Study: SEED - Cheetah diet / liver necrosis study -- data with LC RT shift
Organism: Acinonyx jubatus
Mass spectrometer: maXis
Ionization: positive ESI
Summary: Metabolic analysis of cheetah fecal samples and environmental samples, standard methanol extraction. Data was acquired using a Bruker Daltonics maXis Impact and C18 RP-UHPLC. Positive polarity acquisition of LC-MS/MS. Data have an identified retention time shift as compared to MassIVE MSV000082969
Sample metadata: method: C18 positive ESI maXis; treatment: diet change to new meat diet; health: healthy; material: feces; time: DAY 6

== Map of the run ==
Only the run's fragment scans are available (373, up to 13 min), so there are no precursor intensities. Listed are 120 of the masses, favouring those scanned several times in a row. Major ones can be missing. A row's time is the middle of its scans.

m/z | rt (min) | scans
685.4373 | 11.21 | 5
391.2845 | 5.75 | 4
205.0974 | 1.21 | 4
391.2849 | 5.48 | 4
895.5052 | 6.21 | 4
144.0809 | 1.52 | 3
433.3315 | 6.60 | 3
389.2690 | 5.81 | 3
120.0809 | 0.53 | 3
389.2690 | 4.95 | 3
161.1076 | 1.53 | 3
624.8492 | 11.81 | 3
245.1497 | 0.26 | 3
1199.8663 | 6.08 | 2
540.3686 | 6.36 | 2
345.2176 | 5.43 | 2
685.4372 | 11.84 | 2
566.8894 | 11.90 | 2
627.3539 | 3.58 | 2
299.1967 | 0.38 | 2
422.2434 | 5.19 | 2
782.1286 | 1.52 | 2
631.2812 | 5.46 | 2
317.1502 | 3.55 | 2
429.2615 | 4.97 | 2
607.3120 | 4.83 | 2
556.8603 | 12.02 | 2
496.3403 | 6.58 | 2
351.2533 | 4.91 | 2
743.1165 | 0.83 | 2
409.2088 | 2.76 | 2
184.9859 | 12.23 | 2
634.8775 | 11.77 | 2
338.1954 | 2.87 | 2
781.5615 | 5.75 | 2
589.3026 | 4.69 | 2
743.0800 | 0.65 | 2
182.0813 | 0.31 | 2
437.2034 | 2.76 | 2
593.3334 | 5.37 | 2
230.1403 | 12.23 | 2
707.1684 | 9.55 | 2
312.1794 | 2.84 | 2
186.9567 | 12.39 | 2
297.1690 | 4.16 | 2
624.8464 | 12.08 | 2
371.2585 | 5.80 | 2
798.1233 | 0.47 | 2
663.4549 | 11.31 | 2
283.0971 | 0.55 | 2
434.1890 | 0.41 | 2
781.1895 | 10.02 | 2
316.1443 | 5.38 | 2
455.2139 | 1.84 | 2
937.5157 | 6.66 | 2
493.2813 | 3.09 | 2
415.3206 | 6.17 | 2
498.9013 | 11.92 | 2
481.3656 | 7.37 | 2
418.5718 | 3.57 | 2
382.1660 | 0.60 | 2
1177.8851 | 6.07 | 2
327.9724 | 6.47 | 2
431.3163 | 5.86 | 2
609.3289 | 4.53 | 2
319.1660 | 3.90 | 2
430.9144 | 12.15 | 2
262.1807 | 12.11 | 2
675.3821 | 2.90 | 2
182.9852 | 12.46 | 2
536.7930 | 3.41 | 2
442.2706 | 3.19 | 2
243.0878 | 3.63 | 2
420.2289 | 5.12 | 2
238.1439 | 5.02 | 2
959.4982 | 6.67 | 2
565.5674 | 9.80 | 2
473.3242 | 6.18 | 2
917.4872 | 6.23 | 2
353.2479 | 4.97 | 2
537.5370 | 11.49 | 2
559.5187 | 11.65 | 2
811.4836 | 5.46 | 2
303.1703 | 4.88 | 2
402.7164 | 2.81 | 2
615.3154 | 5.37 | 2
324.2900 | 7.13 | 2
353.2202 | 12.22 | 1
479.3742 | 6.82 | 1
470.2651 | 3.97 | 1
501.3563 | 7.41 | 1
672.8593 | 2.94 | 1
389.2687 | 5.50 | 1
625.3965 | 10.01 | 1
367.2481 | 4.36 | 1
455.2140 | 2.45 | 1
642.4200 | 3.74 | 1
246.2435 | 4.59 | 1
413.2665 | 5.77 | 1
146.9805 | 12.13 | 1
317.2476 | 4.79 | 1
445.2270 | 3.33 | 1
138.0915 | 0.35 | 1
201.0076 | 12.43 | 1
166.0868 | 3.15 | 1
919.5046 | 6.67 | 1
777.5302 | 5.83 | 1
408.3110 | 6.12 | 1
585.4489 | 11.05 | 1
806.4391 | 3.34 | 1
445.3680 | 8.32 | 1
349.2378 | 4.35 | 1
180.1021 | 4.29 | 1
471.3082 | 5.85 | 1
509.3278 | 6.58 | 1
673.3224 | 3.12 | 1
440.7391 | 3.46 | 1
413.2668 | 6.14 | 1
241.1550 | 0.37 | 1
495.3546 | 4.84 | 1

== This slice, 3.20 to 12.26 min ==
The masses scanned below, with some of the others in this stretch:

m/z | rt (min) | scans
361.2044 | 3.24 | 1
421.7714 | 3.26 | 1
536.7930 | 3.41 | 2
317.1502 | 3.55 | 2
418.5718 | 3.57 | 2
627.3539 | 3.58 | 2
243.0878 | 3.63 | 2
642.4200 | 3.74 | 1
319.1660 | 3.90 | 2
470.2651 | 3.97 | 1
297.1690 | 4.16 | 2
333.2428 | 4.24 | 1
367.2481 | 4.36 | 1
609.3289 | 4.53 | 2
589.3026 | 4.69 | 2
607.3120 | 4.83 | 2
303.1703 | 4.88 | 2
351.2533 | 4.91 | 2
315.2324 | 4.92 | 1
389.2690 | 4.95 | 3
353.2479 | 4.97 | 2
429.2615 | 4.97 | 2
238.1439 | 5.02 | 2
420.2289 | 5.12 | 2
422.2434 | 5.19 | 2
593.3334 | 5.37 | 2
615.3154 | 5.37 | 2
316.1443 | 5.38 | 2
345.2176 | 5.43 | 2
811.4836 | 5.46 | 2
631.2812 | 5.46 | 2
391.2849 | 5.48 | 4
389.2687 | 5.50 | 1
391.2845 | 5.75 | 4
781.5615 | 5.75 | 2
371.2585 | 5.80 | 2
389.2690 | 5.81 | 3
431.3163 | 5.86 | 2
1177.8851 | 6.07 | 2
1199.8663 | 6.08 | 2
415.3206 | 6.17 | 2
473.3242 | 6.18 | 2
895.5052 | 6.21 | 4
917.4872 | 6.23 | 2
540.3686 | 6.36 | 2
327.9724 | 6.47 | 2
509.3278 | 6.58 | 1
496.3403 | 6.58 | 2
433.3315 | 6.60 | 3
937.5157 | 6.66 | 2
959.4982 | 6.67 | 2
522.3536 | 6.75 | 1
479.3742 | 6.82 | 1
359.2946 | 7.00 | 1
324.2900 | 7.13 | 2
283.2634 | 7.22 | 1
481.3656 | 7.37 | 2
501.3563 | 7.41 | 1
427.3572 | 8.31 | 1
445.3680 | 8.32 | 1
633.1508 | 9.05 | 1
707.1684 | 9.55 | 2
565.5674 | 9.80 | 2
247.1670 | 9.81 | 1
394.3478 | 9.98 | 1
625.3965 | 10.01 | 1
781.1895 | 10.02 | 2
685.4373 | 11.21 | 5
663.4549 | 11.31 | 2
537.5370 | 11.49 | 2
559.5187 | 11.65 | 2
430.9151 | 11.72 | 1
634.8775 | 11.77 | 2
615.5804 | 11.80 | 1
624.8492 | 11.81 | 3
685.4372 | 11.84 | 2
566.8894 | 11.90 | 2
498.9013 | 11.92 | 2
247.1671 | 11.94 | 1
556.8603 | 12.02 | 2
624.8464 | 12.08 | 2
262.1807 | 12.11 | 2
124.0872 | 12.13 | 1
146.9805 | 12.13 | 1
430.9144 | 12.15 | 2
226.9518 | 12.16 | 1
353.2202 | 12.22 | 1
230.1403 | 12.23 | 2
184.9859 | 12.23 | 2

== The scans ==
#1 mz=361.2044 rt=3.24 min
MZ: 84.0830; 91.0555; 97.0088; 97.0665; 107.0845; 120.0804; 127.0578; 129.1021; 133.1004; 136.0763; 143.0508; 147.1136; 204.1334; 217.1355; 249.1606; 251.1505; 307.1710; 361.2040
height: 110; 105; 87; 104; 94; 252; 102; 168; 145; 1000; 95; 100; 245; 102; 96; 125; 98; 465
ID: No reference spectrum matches. No confident formula. Low-mass fragments fit 136.0763 C8H10NO+, 129.1021 C6H13N2O+, 120.0804 C8H10N+. Often a marker: 136.0763 (tyrosine immonium), 120.0804 (phenylalanine immonium); isomers are possible.

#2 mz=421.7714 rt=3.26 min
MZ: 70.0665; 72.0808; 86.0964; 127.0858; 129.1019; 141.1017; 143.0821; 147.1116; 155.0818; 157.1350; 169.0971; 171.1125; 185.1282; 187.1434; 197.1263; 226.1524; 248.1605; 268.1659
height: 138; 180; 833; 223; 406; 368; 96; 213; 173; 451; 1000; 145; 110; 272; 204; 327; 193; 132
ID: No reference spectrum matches. No confident formula. Low-mass fragments fit 169.0971 C8H13N2O2+, 155.0818 C7H11N2O2+, 129.1019 C6H13N2O+, 86.0964 C5H12N+, 72.0808 C4H10N+. Often a marker: 86.0964 (leucine or isoleucine immonium); isomers are possible.

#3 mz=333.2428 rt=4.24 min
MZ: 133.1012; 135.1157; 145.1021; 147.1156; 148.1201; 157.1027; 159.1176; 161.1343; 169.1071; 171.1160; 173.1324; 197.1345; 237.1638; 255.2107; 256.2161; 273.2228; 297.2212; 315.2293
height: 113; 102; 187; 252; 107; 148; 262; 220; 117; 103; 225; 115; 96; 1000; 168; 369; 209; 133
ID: Composition C21H33O3+; not identified further. This scan alone may not settle the call.
Possible structures for C21H32O3 [M+H]+ (probability):
17-Hydroxypregnane-3,20-dione, CC(=O)C1(O)CCC2C3CCC4CC(=O)CCC4(C)C3CCC21C (0.06)
CC12CCC(O)CC1=CCC1C2CCC2(C)C1CCC21OC1CO (0.04)
CC(=O)C12OC1CC1C3CCC4CC(O)CCC4(C)C3CCC12C (0.04)
Epiandrosterone acetate, CC(=O)OC1CCC2(C)C(CCC3C4CCC(=O)C4(C)CCC32)C1 (0.03)
none of these (0.83)

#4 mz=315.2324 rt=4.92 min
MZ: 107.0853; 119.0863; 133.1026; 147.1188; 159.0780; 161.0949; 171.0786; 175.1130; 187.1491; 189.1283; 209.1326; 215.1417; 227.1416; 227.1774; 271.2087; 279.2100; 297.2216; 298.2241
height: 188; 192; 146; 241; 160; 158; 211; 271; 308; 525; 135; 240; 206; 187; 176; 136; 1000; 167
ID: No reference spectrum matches. No confident formula. Mass differences fit H2O to 297.2216. Low-mass fragments fit 107.0853 C8H11+.

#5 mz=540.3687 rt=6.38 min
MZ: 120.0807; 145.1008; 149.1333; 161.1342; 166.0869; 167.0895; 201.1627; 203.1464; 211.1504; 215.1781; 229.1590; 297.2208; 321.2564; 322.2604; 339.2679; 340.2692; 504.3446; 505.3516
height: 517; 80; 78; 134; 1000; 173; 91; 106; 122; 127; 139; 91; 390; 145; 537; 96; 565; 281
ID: [M+H]+ of C33H49NO5, probably Phe-DCA, CC(CCC(=O)NC(Cc1ccccc1)C(=O)O)C1CCC2C3CCC4CC(O)CCC4(C)C3CC(O)C12C. Class: Steroids and steroid derivatives.
Possible structures for C33H49NO5 [M+H]+ (probability):
Phe-DCA, CC(CCC(=O)NC(Cc1ccccc1)C(=O)O)C1CCC2C3CCC4CC(O)CCC4(C)C3CC(O)C12C (0.72)
Phenylalanine conjugated chenodeoxycholic acid, CC(CCC(=O)NC(Cc1ccccc1)C(=O)O)C1CCC2C3C(O)CC4CC(O)CCC4(C)C3CCC12C (0.04)
none of these (0.24)

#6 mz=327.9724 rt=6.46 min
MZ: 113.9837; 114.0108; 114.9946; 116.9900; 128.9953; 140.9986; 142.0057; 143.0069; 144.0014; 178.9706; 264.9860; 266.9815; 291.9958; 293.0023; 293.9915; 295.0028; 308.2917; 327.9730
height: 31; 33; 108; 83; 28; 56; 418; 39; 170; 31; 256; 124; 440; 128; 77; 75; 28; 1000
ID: Likely formula C9H5Cl2F6NO ([M+H]+, ion C9H6Cl2F6NO+).
Possible structures for C9H5Cl2F6NO [M+H]+ (probability):
2,5-dichloro-4-(1,1,2,3,3,3-hexafluoropropoxy)aniline, Nc1cc(Cl)c(OC(F)(F)C(F)C(F)(F)F)cc1Cl (0.48)
Nc1c(Cl)cc(OC(F)(F)C(F)C(F)(F)F)cc1Cl (in silico) (0.03)
none of these (0.49)

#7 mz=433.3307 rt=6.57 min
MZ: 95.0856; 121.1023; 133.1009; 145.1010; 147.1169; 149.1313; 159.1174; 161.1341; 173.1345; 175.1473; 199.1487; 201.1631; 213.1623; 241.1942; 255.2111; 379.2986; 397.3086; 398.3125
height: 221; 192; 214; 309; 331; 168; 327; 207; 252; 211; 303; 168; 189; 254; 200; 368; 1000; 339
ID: Fragments: 159.1174 C12H15+, 147.1169 C11H15+, 145.1010 C11H13+. Composition C27H45O4+; not identified further.

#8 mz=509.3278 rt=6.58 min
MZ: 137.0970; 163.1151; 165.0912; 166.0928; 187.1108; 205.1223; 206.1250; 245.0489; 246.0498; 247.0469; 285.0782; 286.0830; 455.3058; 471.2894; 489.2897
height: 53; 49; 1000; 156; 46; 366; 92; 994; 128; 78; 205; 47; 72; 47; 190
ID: Likely formula C29H48O5S ([M+H]+, ion C29H49O5S+).
Possible structures for C29H48O5S [M+H]+ (probability):
Cc1c(C)c2c(c(C)c1OS(=O)(=O)O)CCC(C)(C=CCC(C)CCCC(C)CCCC(C)C)O2 (in silico) (0.10)
none of these (0.90)

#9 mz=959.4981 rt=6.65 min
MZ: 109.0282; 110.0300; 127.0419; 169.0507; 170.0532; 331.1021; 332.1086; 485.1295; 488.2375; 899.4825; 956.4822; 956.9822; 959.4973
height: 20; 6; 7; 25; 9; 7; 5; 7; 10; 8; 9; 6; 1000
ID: Composition C49H76NaO17+; not identified further. Another ion of the same compound would help confirm this.

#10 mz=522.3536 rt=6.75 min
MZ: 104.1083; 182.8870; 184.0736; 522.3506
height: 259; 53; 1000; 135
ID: Composition C26H53NO7P+; not identified further. Class: Glycerophospholipids. This scan alone may not settle the call.

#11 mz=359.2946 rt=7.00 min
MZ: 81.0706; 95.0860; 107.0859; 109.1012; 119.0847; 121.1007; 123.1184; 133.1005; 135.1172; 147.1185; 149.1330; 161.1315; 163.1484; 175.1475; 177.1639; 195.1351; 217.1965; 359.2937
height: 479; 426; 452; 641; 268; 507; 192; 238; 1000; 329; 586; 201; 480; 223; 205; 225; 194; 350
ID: Assigned ions: 149.1330 C11H17+, 135.1172 C10H15+, 121.1007 C9H13+, 109.1012 C8H13+. [M+H-H2O]+ of C24H40O3; best candidate, uncertain: Lithocholic acid, CC(CCC(=O)O)C1CCC2C3CCC4CC(O)CCC4(C)C3CCC12C.
Possible structures for C24H40O3 [M+H-H2O]+ (probability):
Lithocholic acid, CC(CCC(=O)O)C1CCC2C3CCC4CC(O)CCC4(C)C3CCC12C (0.60)
CC(CCC(=O)O)C1CCC2C3CCC4CCCC(O)C4(C)C3CCC12C (0.04)
7alpha-Hydroxy-5beta-cholan-24-oic Acid, CC(CCC(=O)O)C1CCC2C3C(O)CC4CCCCC4(C)C3CCC12C (0.03)
none of these (0.33)

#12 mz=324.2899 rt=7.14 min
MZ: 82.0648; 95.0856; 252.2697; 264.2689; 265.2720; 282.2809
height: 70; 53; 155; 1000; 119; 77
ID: Fragments: 264.2689 C18H34N+, 252.2697 C17H34N+, 95.0856 C7H11+, 82.0648 C5H8N+. Probably Cer 20:1;O2, C20H39NO3, as [M+H-H2O]+.

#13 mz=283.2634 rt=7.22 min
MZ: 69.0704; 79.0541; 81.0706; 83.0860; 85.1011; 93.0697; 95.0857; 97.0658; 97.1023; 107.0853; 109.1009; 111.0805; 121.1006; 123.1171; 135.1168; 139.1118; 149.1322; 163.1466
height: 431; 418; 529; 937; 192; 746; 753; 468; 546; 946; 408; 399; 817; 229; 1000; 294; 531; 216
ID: Likely formula C18H34O2 ([M+H]+, ion C18H35O2+). Class: Fatty Acyls.

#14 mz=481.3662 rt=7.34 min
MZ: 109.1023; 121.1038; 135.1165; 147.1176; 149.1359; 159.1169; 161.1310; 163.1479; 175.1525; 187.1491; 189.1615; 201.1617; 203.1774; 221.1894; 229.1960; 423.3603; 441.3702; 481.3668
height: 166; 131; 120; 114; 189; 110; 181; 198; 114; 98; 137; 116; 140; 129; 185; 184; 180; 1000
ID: Likely formula C30H50O3 ([M+Na]+, ion C30H50NaO3+). This scan alone may not settle the call.

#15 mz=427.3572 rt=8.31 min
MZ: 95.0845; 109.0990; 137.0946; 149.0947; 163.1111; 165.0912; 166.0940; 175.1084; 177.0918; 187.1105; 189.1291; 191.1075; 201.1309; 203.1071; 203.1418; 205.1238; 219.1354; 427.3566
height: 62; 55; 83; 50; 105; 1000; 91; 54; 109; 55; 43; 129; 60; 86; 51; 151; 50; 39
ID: Likely formula C29H46O2 ([M+H]+, ion C29H47O2+). Class: Prenol lipids. This scan alone may not settle the call.

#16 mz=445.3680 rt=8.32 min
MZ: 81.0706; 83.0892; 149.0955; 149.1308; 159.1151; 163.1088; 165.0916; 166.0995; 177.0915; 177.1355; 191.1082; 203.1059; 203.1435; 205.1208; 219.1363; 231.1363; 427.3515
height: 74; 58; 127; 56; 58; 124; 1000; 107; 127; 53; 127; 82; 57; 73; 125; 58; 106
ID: Likely formula C29H48O3 ([M+H]+, ion C29H49O3+). Class: Prenol lipids. This scan alone may not settle the call.
Possible structures for C29H48O3 [M+H]+ (probability):
Cc1c(C)c2c(c(C)c1O)CCC(C)(CCCC(C)CCCC(C)CCCC(C)C=O)O2 (in silico) (0.08)
Cc1c(C)c2c(c(C)c1O)CCC(C)(CCCC(C)CCCC(C)CCCC1(C)CO1)O2 (in silico) (0.04)
Cc1c(C)c2c(c(C)c1O)CC(=O)C(C)(CCCC(C)CCCC(C)CCCC(C)C)O2 (0.03)
none of these (0.85)

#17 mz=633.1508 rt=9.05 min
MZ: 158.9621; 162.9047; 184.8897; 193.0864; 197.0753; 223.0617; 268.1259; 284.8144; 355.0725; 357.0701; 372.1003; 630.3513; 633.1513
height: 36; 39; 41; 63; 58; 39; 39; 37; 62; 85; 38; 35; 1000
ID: Reads as siloxane background ion. This scan alone may not settle the call.

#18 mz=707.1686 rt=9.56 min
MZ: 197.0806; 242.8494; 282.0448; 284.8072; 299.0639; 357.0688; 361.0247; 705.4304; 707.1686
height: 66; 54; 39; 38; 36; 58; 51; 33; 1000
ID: Reads as siloxane background ion. This scan alone may not settle the call.

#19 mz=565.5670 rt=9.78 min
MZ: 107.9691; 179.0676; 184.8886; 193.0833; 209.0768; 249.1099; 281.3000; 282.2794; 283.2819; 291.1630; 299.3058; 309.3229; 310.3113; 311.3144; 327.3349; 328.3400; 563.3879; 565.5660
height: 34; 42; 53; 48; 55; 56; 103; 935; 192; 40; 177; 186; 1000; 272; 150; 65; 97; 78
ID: Best ion formula, uncertain: C36H73N2O2+. The call may need more than this one scan.
Possible structures for C36H72N2O2 [M+H]+ (probability):
N-[2-(hexadecanoylamino)ethyl]octadecanamide, CCCCCCCCCCCCCCCCCC(=O)NCCNC(=O)CCCCCCCCCCCCCCC (0.11)
CCCCCCCCCCCCCCCC(=O)NCCN(CC)C(=O)CCCCCCCCCCCCCCC (in silico) (0.05)
none of these (0.84)

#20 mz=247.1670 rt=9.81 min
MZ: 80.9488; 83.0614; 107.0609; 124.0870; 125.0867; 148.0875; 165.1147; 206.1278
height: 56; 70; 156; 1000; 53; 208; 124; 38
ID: Best ion formula, uncertain: C12H19N6+.

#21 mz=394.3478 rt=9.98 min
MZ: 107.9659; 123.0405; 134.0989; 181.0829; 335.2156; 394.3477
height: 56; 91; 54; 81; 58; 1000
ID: Composition C28H44N+; not identified further. This scan alone may not settle the call.

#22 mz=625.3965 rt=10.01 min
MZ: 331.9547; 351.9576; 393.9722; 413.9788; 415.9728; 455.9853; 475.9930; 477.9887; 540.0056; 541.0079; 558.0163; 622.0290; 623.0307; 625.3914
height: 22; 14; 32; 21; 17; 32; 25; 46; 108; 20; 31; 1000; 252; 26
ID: Best ion formula, uncertain: C34H57O10+. The call may need more than this one scan. Much of the strong signal is not assigned to this ion.

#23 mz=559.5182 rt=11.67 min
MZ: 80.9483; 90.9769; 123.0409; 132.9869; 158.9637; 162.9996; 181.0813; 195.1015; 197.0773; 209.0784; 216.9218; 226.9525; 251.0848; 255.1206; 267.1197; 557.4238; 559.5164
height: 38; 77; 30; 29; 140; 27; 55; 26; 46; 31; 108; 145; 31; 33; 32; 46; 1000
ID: Reads as inorganic or metal-containing ion.

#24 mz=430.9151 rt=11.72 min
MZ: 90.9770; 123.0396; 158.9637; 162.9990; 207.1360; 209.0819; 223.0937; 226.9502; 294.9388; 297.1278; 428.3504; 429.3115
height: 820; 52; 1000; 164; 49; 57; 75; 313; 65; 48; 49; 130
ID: Reads as salt cluster ion.

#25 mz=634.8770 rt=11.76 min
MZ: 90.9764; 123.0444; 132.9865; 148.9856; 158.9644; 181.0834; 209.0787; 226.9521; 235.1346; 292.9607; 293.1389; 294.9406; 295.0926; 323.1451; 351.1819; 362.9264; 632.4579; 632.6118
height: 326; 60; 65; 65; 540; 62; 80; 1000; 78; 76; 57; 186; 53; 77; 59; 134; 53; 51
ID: Reads as salt cluster ion.

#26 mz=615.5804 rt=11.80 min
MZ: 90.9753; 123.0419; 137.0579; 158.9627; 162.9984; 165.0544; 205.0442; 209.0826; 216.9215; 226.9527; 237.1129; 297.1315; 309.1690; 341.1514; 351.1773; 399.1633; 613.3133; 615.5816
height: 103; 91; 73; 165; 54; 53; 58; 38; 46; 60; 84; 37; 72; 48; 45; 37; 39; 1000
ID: Reads as inorganic or metal-containing ion. This scan alone may not settle the call.

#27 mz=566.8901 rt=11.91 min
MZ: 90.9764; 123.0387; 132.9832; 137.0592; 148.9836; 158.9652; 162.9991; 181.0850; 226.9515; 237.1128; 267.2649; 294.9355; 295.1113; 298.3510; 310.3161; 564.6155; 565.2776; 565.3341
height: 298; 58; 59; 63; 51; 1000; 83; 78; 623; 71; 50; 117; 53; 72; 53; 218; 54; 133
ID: Reads as salt cluster ion.

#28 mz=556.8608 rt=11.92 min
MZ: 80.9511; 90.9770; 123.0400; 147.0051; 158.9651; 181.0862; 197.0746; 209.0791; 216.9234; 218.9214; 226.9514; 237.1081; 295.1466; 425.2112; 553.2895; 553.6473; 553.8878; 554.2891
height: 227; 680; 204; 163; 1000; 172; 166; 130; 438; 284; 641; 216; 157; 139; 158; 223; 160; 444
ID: Reads as inorganic or metal-containing ion.

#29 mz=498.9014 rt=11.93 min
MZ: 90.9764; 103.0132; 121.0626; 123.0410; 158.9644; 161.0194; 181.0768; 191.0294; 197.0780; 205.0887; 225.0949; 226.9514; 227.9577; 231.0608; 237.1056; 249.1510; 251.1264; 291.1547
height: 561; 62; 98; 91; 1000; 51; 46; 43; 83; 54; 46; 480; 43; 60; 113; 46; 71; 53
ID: Reads as salt cluster ion.

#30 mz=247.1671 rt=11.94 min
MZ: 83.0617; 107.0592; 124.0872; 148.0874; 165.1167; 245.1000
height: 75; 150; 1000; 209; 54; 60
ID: Peaks explained: 148.0874 C8H10N3+, 124.0872 C6H10N3+. Best ion formula, uncertain: C12H19N6+.

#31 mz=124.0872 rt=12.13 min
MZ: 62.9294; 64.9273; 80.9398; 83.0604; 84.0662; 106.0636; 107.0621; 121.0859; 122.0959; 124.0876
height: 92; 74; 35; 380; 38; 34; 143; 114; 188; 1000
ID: Composition C6H10N3+; not identified further.

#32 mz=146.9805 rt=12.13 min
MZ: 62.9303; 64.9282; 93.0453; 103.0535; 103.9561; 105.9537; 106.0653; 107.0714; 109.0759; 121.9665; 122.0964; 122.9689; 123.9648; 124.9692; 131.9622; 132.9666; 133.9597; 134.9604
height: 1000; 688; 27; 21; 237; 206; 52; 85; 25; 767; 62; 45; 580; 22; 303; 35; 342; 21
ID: Reads as inorganic or metal-containing ion.

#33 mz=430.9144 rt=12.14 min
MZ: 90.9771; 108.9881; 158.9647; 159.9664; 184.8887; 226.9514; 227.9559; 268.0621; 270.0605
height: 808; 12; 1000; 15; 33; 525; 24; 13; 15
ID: Reads as salt cluster ion.

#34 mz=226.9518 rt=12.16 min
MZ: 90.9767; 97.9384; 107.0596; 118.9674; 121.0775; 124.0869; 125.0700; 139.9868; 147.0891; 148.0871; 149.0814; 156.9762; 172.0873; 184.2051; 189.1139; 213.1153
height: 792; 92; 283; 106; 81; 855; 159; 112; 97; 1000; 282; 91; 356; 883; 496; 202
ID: Reads as salt cluster ion. This scan alone may not settle the call.

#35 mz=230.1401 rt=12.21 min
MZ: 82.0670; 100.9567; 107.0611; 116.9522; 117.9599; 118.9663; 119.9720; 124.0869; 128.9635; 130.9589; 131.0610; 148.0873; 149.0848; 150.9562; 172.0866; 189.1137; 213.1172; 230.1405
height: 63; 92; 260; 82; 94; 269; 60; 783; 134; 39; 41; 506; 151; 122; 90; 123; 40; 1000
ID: Best ion formula, uncertain: C12H16N5+. This scan alone may not settle the call.

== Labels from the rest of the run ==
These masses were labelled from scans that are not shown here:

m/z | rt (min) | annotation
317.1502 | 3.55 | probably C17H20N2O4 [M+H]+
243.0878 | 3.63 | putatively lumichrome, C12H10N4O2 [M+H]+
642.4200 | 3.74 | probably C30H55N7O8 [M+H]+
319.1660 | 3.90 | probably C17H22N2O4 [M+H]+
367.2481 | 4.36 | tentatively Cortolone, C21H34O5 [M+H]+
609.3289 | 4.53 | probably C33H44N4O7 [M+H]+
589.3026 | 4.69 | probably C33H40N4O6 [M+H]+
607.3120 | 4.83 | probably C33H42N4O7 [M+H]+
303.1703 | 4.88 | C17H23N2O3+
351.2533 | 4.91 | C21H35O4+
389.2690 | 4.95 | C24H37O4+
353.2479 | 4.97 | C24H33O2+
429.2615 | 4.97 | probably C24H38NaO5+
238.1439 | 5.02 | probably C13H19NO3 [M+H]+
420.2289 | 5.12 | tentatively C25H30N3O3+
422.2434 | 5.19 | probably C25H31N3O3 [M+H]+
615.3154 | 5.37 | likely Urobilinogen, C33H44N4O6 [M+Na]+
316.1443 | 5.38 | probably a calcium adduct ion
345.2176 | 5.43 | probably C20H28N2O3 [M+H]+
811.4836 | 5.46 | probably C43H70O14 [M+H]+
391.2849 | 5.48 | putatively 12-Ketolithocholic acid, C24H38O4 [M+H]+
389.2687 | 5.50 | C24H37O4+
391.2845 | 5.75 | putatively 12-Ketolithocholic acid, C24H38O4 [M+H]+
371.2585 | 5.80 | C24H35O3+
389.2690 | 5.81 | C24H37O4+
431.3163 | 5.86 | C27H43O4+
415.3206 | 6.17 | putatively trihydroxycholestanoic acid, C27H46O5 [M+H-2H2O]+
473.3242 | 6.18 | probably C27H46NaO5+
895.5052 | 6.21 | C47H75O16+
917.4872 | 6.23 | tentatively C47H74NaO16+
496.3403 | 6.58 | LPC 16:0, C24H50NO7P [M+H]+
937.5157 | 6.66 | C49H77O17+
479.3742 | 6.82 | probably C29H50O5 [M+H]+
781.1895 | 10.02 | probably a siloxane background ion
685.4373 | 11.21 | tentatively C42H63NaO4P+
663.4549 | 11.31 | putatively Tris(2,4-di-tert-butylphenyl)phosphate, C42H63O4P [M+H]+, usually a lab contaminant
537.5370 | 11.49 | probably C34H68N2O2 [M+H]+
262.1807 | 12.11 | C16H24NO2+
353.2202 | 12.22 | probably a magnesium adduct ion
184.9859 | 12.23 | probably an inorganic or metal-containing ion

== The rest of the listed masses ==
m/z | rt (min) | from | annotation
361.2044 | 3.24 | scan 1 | not assigned
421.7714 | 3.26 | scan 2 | not assigned
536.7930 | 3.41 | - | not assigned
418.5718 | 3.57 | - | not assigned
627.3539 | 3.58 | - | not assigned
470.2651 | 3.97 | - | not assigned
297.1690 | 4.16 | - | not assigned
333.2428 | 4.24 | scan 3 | probably C21H33O3+
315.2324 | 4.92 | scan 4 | not assigned
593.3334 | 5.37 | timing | probably [M+H]+ of the molecule that gives 615.3154 (likely Urobilinogen)
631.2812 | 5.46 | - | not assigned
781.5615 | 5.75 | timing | probably [2M+H]+ of the molecule that gives 391.2845 (putatively 12-Ketolithocholic acid)
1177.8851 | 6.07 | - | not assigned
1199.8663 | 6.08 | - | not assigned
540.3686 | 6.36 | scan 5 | likely Phe-DCA, C33H49NO5 [M+H]+
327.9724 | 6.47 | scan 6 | probably C9H5Cl2F6NO [M+H]+
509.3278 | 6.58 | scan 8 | probably C29H48O5S [M+H]+
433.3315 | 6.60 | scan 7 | probably C27H45O4+
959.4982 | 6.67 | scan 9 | probably C49H76NaO17+
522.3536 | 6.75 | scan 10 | probably C26H53NO7P+
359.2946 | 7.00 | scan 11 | tentatively Lithocholic acid, C24H40O3 [M+H-H2O]+
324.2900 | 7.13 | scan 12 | likely Cer 20:1;O2, C20H39NO3 [M+H-H2O]+
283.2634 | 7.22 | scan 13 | probably C18H34O2 [M+H]+
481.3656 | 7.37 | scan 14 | probably C30H50O3 [M+Na]+
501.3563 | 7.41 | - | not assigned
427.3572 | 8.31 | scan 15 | probably C29H46O2 [M+H]+
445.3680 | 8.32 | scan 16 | probably C29H48O3 [M+H]+
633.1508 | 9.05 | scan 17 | probably a siloxane background ion
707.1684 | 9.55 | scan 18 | probably a siloxane background ion
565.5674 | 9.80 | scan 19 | tentatively C36H73N2O2+
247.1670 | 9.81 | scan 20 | tentatively C12H19N6+
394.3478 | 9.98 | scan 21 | probably C28H44N+
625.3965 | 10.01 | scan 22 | tentatively C34H57O10+ (the spectrum may be mixed)
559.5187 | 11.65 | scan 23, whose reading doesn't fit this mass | not assigned
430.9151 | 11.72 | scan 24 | probably a salt cluster ion
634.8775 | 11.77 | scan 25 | probably a salt cluster ion
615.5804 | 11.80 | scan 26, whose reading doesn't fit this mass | not assigned
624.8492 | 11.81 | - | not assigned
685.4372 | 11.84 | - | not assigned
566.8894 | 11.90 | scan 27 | probably a salt cluster ion
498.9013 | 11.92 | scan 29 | probably a salt cluster ion
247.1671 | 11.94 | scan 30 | tentatively C12H19N6+
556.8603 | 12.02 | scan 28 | probably an inorganic or metal-containing ion
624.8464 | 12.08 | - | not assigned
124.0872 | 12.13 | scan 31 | probably C6H10N3+
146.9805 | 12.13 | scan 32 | probably an inorganic or metal-containing ion
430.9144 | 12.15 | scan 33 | probably a salt cluster ion
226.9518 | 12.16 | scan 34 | probably a salt cluster ion
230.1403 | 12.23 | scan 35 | tentatively C12H16N5+

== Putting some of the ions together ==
- At 5.37 min, 2 masses probably come from one molecule, likely Urobilinogen (C33H44N4O6): 615.3154 [M+Na]+ and 593.3334 [M+H]+.
- At 5.75 min, 2 masses probably come from one molecule, putatively 12-Ketolithocholic acid (C24H38O4): 391.2845 [M+H]+ and 781.5615 [2M+H]+.